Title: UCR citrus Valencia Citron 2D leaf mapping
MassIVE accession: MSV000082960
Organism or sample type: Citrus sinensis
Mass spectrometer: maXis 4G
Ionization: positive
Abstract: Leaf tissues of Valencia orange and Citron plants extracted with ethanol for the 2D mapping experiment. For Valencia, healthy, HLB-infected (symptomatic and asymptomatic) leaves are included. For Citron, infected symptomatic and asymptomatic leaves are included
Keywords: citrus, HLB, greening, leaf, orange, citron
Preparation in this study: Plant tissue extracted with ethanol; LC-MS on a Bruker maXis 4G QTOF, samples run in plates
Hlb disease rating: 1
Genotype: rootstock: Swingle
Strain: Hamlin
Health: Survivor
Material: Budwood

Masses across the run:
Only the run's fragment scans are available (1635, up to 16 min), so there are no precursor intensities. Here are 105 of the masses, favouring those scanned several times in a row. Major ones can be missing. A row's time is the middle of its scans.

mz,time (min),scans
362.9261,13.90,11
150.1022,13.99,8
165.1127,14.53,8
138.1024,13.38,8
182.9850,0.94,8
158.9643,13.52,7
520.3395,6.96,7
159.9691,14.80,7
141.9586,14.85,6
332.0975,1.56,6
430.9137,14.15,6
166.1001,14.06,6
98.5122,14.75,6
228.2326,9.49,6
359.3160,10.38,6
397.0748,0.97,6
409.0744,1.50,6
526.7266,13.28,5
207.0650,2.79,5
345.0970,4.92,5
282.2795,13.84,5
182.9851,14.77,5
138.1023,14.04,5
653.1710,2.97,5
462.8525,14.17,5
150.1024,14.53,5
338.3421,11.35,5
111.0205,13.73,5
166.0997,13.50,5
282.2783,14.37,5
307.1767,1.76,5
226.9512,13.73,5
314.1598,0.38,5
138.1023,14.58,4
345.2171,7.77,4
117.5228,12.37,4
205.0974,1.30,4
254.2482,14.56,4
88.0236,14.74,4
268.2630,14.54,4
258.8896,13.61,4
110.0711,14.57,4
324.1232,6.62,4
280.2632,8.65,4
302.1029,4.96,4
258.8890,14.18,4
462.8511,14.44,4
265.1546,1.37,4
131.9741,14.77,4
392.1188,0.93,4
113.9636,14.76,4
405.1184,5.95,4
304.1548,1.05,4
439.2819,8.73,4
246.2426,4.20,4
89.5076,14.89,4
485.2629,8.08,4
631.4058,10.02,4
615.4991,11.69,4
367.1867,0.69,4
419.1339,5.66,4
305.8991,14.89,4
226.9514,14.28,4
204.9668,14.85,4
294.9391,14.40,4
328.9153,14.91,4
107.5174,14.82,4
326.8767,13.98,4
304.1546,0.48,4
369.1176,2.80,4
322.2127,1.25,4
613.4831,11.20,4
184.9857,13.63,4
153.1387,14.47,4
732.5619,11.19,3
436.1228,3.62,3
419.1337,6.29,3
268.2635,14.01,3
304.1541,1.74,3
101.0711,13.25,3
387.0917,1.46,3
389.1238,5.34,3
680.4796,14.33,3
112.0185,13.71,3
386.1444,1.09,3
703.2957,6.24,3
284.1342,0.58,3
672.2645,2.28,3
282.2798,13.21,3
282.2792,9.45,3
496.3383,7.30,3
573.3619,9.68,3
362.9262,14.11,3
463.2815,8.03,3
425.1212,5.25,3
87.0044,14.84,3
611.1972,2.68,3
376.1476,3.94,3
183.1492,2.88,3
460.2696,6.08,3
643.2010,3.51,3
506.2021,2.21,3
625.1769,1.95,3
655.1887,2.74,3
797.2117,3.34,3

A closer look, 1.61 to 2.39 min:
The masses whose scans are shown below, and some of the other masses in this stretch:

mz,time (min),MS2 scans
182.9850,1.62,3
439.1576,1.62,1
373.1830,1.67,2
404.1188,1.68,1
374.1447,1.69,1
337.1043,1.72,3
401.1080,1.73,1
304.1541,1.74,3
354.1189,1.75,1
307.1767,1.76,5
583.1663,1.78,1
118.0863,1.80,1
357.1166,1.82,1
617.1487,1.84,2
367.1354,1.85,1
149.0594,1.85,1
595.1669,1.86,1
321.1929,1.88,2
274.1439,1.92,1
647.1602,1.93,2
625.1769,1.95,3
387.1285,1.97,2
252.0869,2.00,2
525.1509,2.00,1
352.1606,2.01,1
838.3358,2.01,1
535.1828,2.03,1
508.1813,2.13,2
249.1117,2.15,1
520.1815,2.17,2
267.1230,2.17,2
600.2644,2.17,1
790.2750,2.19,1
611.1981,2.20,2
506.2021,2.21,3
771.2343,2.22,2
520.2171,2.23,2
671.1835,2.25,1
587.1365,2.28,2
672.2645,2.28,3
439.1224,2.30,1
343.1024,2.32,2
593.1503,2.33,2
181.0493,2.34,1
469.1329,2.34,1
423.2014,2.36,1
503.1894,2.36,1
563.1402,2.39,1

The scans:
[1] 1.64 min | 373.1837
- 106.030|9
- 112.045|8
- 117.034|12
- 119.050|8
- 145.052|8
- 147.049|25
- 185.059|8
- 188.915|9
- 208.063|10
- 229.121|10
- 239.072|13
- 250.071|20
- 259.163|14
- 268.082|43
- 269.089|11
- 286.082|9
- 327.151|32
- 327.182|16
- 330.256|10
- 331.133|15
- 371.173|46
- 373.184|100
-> Best ion formula, uncertain: C16H30NaO8+. This ion alone may not settle the call.

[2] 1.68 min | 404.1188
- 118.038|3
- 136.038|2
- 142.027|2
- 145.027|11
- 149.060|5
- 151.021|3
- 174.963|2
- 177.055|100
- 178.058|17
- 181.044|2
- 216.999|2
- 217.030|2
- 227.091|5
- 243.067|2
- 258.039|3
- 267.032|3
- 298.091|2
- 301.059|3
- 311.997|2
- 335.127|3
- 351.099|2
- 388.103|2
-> [M+NH4]+ of C16H18O11, probably O-Feruloylgalactaric acid, COc1cc(C=CC(=O)OC(C(=O)O)C(O)C(O)C(O)C(=O)O)ccc1O. Confidence 0.78.
Assigned peaks:
- 227.091 C11H15O5+
- 177.055 C10H9O3+ feruloyl acylium
- 149.060 C9H9O2+
Structure candidates for C16H18O11 [M+NH4]+, most likely first:
- O-Feruloylgalactaric acid, COc1cc(C=CC(=O)OC(C(=O)O)C(O)C(O)C(O)C(=O)O)ccc1O (0.78)
- something else (0.22)

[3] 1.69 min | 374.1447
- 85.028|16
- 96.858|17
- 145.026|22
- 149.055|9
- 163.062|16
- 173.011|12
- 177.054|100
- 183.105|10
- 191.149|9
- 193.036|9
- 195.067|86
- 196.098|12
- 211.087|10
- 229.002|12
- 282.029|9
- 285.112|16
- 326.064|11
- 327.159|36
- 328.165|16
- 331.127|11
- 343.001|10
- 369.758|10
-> The ion is C16H24NO9+. Confidence 0.90.
Assigned peaks:
- 196.098 C10H14NO3+
- 195.067 C10H11O4+
- 177.054 C10H9O3+
- 85.028 C4H5O2+

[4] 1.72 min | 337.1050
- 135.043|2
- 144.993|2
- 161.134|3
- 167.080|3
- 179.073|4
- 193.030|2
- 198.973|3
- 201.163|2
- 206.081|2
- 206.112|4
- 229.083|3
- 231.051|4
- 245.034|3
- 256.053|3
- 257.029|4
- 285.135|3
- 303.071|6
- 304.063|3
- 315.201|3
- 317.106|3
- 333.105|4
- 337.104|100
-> Best ion formula, uncertain: C18H18NaO5+. A better scan would help confirm this.

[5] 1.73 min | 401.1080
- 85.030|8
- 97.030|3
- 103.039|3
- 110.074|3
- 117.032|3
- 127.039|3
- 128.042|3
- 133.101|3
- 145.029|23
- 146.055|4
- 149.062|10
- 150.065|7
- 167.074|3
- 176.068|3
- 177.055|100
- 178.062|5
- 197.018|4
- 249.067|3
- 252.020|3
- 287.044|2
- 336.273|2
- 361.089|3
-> C17H21O11+; most likely C17H20O11 as [M+H]+. No structure assigned. Confidence 0.91.
Assigned peaks:
- 177.055 C10H9O3+
- 145.029 C9H5O2+
- 85.030 C4H5O2+

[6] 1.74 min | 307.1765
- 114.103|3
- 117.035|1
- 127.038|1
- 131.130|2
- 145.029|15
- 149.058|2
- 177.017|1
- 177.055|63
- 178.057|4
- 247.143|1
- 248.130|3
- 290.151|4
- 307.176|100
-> [M+H]+ of C15H22N4O3, probably Feruloyl agmatine, COc1cc(C=CC(=O)NCCCCNC(=N)N)ccc1O. Confidence 0.77. Class: Cinnamic acids and derivatives.
Assigned peaks:
- 307.176 C15H23N4O3+ (precursor)
- 290.151 C15H20N3O3+
- 248.130 C14H18NO3+
- 177.055 C10H9O3+ feruloyl acylium
- 145.029 C9H5O2+
- 114.103 C5H12N3+
Structure candidates for C15H22N4O3 [M+H]+, most likely first:
- Feruloyl agmatine, COc1cc(C=CC(=O)NCCCCNC(=N)N)ccc1O (0.77)
- something else (0.23)

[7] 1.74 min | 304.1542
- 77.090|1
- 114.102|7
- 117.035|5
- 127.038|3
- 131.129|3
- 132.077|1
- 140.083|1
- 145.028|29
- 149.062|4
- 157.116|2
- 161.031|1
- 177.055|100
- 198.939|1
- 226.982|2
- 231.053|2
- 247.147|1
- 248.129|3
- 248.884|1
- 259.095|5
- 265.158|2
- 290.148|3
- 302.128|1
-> The ion is C17H22NO4+. Confidence 0.99.
Assigned peaks:
- 259.095 C15H15O4+
- 177.055 C10H9O3+
- 145.028 C9H5O2+

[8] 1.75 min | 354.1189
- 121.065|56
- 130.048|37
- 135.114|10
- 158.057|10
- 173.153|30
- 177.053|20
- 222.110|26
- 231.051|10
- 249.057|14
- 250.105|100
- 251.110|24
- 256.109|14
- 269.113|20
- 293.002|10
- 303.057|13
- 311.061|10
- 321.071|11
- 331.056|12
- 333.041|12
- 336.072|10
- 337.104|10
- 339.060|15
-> Best ion formula, uncertain: C16H20NO8+. A better scan would help confirm this.

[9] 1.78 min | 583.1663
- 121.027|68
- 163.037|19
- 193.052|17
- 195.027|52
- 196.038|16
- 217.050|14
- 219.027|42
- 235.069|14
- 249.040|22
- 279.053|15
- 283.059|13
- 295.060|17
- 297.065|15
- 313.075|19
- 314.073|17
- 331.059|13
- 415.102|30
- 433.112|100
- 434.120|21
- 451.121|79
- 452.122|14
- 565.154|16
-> Best ion formula, uncertain: C26H31O15+. Confidence 0.84.
Assigned peaks:
- 565.154 C26H29O14+
- 451.121 C21H23O11+
- 433.112 C21H21O10+
- 415.102 C21H19O9+
- 313.075 C10H17O11+
- 295.060 C17H11O5+
- 283.059 C16H11O5+
- 249.040 C12H9O6+
- 219.027 C11H7O5+
- 217.050 C12H9O4+
- 195.027 C9H7O5+
- 121.027 C7H5O2+

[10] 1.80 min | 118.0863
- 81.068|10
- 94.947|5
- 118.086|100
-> Best ion formula, uncertain: C5H12NO2+. A better scan would help confirm this.

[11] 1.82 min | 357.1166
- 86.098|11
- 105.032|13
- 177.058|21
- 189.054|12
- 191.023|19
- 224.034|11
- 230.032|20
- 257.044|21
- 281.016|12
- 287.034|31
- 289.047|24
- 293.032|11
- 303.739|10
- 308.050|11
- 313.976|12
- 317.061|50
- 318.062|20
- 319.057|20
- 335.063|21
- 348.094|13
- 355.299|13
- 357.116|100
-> The ion is C14H22NaO9+. A better scan would help confirm this. Some main peaks are unassigned, so the spectrum may be mixed.

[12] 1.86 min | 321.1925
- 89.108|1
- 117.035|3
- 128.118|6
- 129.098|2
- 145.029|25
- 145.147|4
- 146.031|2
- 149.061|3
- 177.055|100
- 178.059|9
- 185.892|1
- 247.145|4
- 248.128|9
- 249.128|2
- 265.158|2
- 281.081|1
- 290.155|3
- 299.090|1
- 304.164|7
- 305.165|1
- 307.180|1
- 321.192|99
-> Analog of Feruloyl agmatine (COc1cc(C=CC(=O)NCCCCN=C(N)N)ccc1O); mass difference +14.0157, +CH2. Ion C16H25N4O3+, neutral C16H24N4O3. Reads as one more CH2 (methylated form or homolog). Treat the relationship as a lead only.
Assigned peaks:
- 321.192 C16H25N4O3+ (precursor)
- 304.164 C16H22N3O3+
- 248.128 C14H18NO3+
- 247.145 C14H19N2O2+
- 177.055 C10H9O3+
- 145.029 C9H5O2+
- 128.118 C6H14N3+

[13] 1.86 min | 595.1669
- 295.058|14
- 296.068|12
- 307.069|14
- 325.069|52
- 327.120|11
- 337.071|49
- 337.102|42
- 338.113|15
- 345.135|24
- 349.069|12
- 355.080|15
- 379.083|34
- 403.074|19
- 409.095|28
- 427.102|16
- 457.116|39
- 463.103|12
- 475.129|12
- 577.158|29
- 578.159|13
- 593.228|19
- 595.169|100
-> The ion is C27H31O15+. Confidence 1.00.
Assigned peaks:
- 595.169 C27H31O15+ (precursor)
- 577.158 C27H29O14+
- 463.103 C25H19O9+
- 427.102 C22H19O9+
- 409.095 C15H21O13+
- 403.074 C12H19O15+
- 355.080 C19H15O7+
- 345.135 C19H21O6+
- 337.071 C19H13O6+
- 327.120 C19H19O5+
- 325.069 C18H13O6+
- 307.069 C11H15O10+
- 295.058 C17H11O5+

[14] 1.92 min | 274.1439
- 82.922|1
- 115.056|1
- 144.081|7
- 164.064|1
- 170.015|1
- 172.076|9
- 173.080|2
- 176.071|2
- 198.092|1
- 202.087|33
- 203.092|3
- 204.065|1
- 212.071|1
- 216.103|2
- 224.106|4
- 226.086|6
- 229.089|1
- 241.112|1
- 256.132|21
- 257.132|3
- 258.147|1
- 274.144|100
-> C16H20NO3+; most likely C16H19NO3 as [M+H]+. No structure assigned. Confidence 0.92. Class: Quinolines and derivatives.
Assigned peaks:
- 274.144 C16H20NO3+ (precursor)
- 256.132 C16H18NO2+
- 226.086 C14H12NO2+
- 224.106 C15H14NO+
- 216.103 C13H14NO2+
- 202.087 C12H12NO2+
- 176.071 C10H10NO2+
- 172.076 C11H10NO+
- 144.081 C10H10N+
Structure candidates, most likely first:
- COc1c(CC2OC2(C)C)c(=O)n(C)c2ccccc12 as [M+H]+ (0.14)
- Edulinine, COc1c(CC(O)C(C)(C)O)c(=O)n(C)c2ccccc12 as [M+H-H2O]+ (0.11)
- Orijanone, COc1c(CC(=O)C(C)C)c(=O)n(C)c2ccccc12 as [M+H]+ (0.11)
- COc1c2c(nc3c(C)cccc13)OC(C(C)(C)O)C2 as [M+H]+ (in silico) (0.06)
- something else (0.58)

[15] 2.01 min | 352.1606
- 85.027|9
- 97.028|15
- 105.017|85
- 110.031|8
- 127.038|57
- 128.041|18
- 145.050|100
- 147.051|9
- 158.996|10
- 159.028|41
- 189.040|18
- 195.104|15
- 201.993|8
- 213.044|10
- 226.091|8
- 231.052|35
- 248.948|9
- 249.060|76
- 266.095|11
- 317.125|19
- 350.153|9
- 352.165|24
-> C14H26NO9+; most likely C14H22O9 as [M+NH4]+. No structure assigned. Confidence 0.92.
Assigned peaks:
- 317.125 C14H21O8+
- 249.060 C9H13O8+
- 226.091 C7H16NO7+
- 189.040 C7H9O6+
- 159.028 C6H7O5+
- 145.050 C6H9O4+
- 127.038 C6H7O3+
- 105.017 C3H5O4+
- 97.028 C5H5O2+
- 85.027 C4H5O2+
Structure candidates for C14H22O9 [M+NH4]+, most likely first:
- CC(C)=CCOC1OC(COC(=O)CC(=O)O)C(O)C(O)C1O (in silico) (0.08)
- C=CC(C)(C)OC1OC(COC(=O)CC(=O)O)C(O)C(O)C1O (in silico) (0.03)
- something else (0.89)

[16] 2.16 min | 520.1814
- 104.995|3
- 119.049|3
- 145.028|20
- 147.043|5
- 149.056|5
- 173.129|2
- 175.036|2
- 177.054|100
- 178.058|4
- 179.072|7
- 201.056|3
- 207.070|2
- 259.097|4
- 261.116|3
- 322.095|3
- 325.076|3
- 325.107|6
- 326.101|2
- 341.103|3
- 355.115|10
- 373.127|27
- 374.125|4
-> The ion is C25H30NO11+. Confidence 0.97. Class: Carboxylic acids and derivatives.
Assigned peaks:
- 374.125 C19H20NO7+
- 373.127 C20H21O7+
- 355.115 C20H19O6+
- 325.107 C19H17O5+
- 259.097 C15H15O4+
- 177.054 C10H9O3+
- 147.043 C9H7O2+
- 145.028 C9H5O2+

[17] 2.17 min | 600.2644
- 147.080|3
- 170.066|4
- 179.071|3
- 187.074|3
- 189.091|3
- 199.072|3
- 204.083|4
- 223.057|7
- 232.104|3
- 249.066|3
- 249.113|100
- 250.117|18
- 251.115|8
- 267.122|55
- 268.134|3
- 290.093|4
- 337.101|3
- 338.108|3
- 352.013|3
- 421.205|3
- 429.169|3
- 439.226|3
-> [M+NH4]+ of C28H38O13. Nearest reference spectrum Lyoniresinol 9'-glucoside, C1(c2cc(OC)c(O)c(OC)c2)c2c(cc(OC)c(O)c2OC)CC(CO)C1COC1OC(CO)C(O)C(O)C1O; the fit is partial, so an isomer is as likely. Alternative with the same formula: COc1cc(C2c3cc(OC)c(OC4OC(CO)C(O)C(O)C4O)c(OC)c3CC(CO)C2CO)cc(OC)c1O. (Lignan glycosides).
Assigned peaks:
- 267.122 C14H19O5+
- 249.113 C14H17O4+
- 189.091 C12H13O2+
- 187.074 C12H11O2+

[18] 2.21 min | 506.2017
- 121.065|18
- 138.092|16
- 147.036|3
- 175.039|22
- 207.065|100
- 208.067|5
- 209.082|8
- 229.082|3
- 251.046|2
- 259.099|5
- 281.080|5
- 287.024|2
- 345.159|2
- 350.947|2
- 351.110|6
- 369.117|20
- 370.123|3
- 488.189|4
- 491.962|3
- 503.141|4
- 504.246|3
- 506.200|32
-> C25H32NO10+; most likely C25H31NO10 as [M+H]+. No structure assigned. Confidence 0.94.
Assigned peaks:
- 506.200 C25H32NO10+ (precursor)
- 369.117 C17H21O9+
- 351.110 C17H19O8+
- 281.080 C17H13O4+
- 209.082 C11H13O4+
- 207.065 C11H11O4+
- 175.039 C10H7O3+
- 138.092 C8H12NO+
- 121.065 C8H9O+
Structure candidates for C25H31NO10 [M+H]+, most likely first:
- COc1cc(C=CC(=O)OCC2OC(Oc3ccc(CCN)cc3)C(O)C(O)C2O)cc(OC)c1O (in silico) (0.19)
- something else (0.81)

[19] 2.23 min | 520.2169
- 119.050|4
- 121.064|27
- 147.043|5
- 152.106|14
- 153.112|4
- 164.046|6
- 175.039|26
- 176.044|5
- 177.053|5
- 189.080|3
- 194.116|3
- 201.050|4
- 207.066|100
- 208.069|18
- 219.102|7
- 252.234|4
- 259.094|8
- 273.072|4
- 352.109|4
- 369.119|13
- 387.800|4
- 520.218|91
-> C26H34NO10+; most likely C26H33NO10 as [M+H]+. No structure assigned. Confidence 0.94. Class: Cinnamic acids and derivatives.
Assigned peaks:
- 520.218 C26H34NO10+ (precursor)
- 369.119 C17H21O9+
- 219.102 C13H15O3+
- 207.066 C11H11O4+
- 177.053 C10H9O3+
- 175.039 C10H7O3+
- 152.106 C9H14NO+
- 147.043 C9H7O2+
- 121.064 C8H9O+
- 119.050 C8H7O+
Structure candidates for C26H33NO10 [M+H]+, most likely first:
- CNCCc1ccc(OC2OC(COC(=O)C=Cc3cc(OC)c(O)c(OC)c3)C(O)C(O)C2O)cc1 (in silico) (0.21)
- something else (0.79)

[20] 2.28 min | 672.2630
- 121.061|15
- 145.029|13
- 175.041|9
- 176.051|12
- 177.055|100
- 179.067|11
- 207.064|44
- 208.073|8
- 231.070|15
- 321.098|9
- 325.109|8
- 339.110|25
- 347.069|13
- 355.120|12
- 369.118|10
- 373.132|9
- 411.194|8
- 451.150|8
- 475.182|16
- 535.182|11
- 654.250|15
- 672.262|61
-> Precursor loses H2O to 654.250. Formula candidates: C32H43NNaO13+, score 0.45.

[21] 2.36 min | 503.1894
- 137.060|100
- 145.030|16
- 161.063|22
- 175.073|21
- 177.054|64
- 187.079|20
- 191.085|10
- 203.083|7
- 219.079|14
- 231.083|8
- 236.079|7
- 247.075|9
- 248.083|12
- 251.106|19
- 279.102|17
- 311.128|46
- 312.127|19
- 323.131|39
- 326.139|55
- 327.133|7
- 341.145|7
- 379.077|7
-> [M+H-H2O]+ of C26H32O11; probably Dehydrodiconiferyl alcohol 4-O-beta-D-glucopyranoside, COc1cc(C2Oc3c(OC)cc(C=CCO)cc3C2CO)ccc1OC1OC(CO)C(O)C(O)C1O or a near isomer. Confidence 0.73.
Assigned peaks:
- 323.131 C13H23O9+
- 311.128 C19H19O4+
- 279.102 C18H15O3+
- 251.106 C17H15O2+
- 247.075 C17H11O2+
- 219.079 C16H11O+
- 191.085 C15H11+
- 177.054 C10H9O3+
- 137.060 C8H9O2+
Structure candidates for C26H32O11 [M+H-H2O]+, most likely first:
- Dehydrodiconiferyl alcohol 4-O-beta-D-glucopyranoside, COc1cc(C2Oc3c(OC)cc(C=CCO)cc3C2CO)ccc1OC1OC(CO)C(O)C(O)C1O (0.20)
- something else (0.80)

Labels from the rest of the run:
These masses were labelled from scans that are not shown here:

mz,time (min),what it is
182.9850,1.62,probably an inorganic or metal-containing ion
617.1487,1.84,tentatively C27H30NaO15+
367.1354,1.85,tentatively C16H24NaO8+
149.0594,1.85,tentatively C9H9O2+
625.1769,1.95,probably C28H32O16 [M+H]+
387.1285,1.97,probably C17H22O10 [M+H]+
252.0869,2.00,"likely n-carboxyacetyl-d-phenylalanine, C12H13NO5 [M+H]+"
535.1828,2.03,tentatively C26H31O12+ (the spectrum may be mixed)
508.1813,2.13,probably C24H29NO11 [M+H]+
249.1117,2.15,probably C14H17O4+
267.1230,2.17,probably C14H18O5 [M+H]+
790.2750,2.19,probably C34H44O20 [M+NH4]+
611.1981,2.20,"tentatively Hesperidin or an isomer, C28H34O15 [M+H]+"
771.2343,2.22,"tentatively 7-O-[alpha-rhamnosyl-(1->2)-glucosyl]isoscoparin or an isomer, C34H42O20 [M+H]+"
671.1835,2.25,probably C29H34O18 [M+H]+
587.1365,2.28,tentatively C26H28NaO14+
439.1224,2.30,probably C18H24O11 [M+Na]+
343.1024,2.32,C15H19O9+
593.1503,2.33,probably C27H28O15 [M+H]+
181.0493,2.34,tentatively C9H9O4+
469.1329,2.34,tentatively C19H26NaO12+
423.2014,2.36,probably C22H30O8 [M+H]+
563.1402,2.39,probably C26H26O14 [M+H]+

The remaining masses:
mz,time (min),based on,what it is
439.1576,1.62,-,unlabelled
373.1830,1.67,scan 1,tentatively C16H30NaO8+
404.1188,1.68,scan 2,"likely O-Feruloylgalactaric acid, C16H18O11 [M+NH4]+"
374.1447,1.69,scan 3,C16H24NO9+
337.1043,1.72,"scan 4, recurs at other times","tentatively C18H18NaO5+ (perhaps background, or a peak's tail)"
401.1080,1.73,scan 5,probably C17H20O11 [M+H]+
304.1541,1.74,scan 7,C17H22NO4+
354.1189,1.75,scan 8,tentatively C16H20NO8+
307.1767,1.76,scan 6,"likely Feruloyl agmatine, C15H22N4O3 [M+H]+"
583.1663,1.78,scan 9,tentatively C26H31O15+
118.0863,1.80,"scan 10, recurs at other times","tentatively C5H12NO2+ (perhaps background, or a peak's tail)"
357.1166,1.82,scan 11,probably C14H22NaO9+ (the spectrum may be mixed)
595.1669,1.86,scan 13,C27H31O15+
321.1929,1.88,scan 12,C16H25N4O3+
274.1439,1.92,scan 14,probably C16H19NO3 [M+H]+
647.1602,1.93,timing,probably [M+Na]+ of the molecule that gives 625.1769 (C28H32O16)
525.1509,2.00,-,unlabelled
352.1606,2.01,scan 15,probably C14H22O9 [M+NH4]+
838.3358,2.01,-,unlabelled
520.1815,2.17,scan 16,C25H30NO11+
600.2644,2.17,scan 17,"tentatively Lyoniresinol 9'-glucoside or an isomer, C28H38O13 [M+NH4]+"
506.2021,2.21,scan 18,probably C25H31NO10 [M+H]+
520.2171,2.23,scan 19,probably C26H33NO10 [M+H]+
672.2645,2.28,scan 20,unlabelled
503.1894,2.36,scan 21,"likely Dehydrodiconiferyl alcohol 4-O-beta-D-glucopyranoside or an isomer, C26H32O11 [M+H-H2O]+"

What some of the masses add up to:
- At 1.95 min, 2 masses probably come from one molecule, C28H32O16: 625.1769 [M+H]+ and 647.1602 [M+Na]+.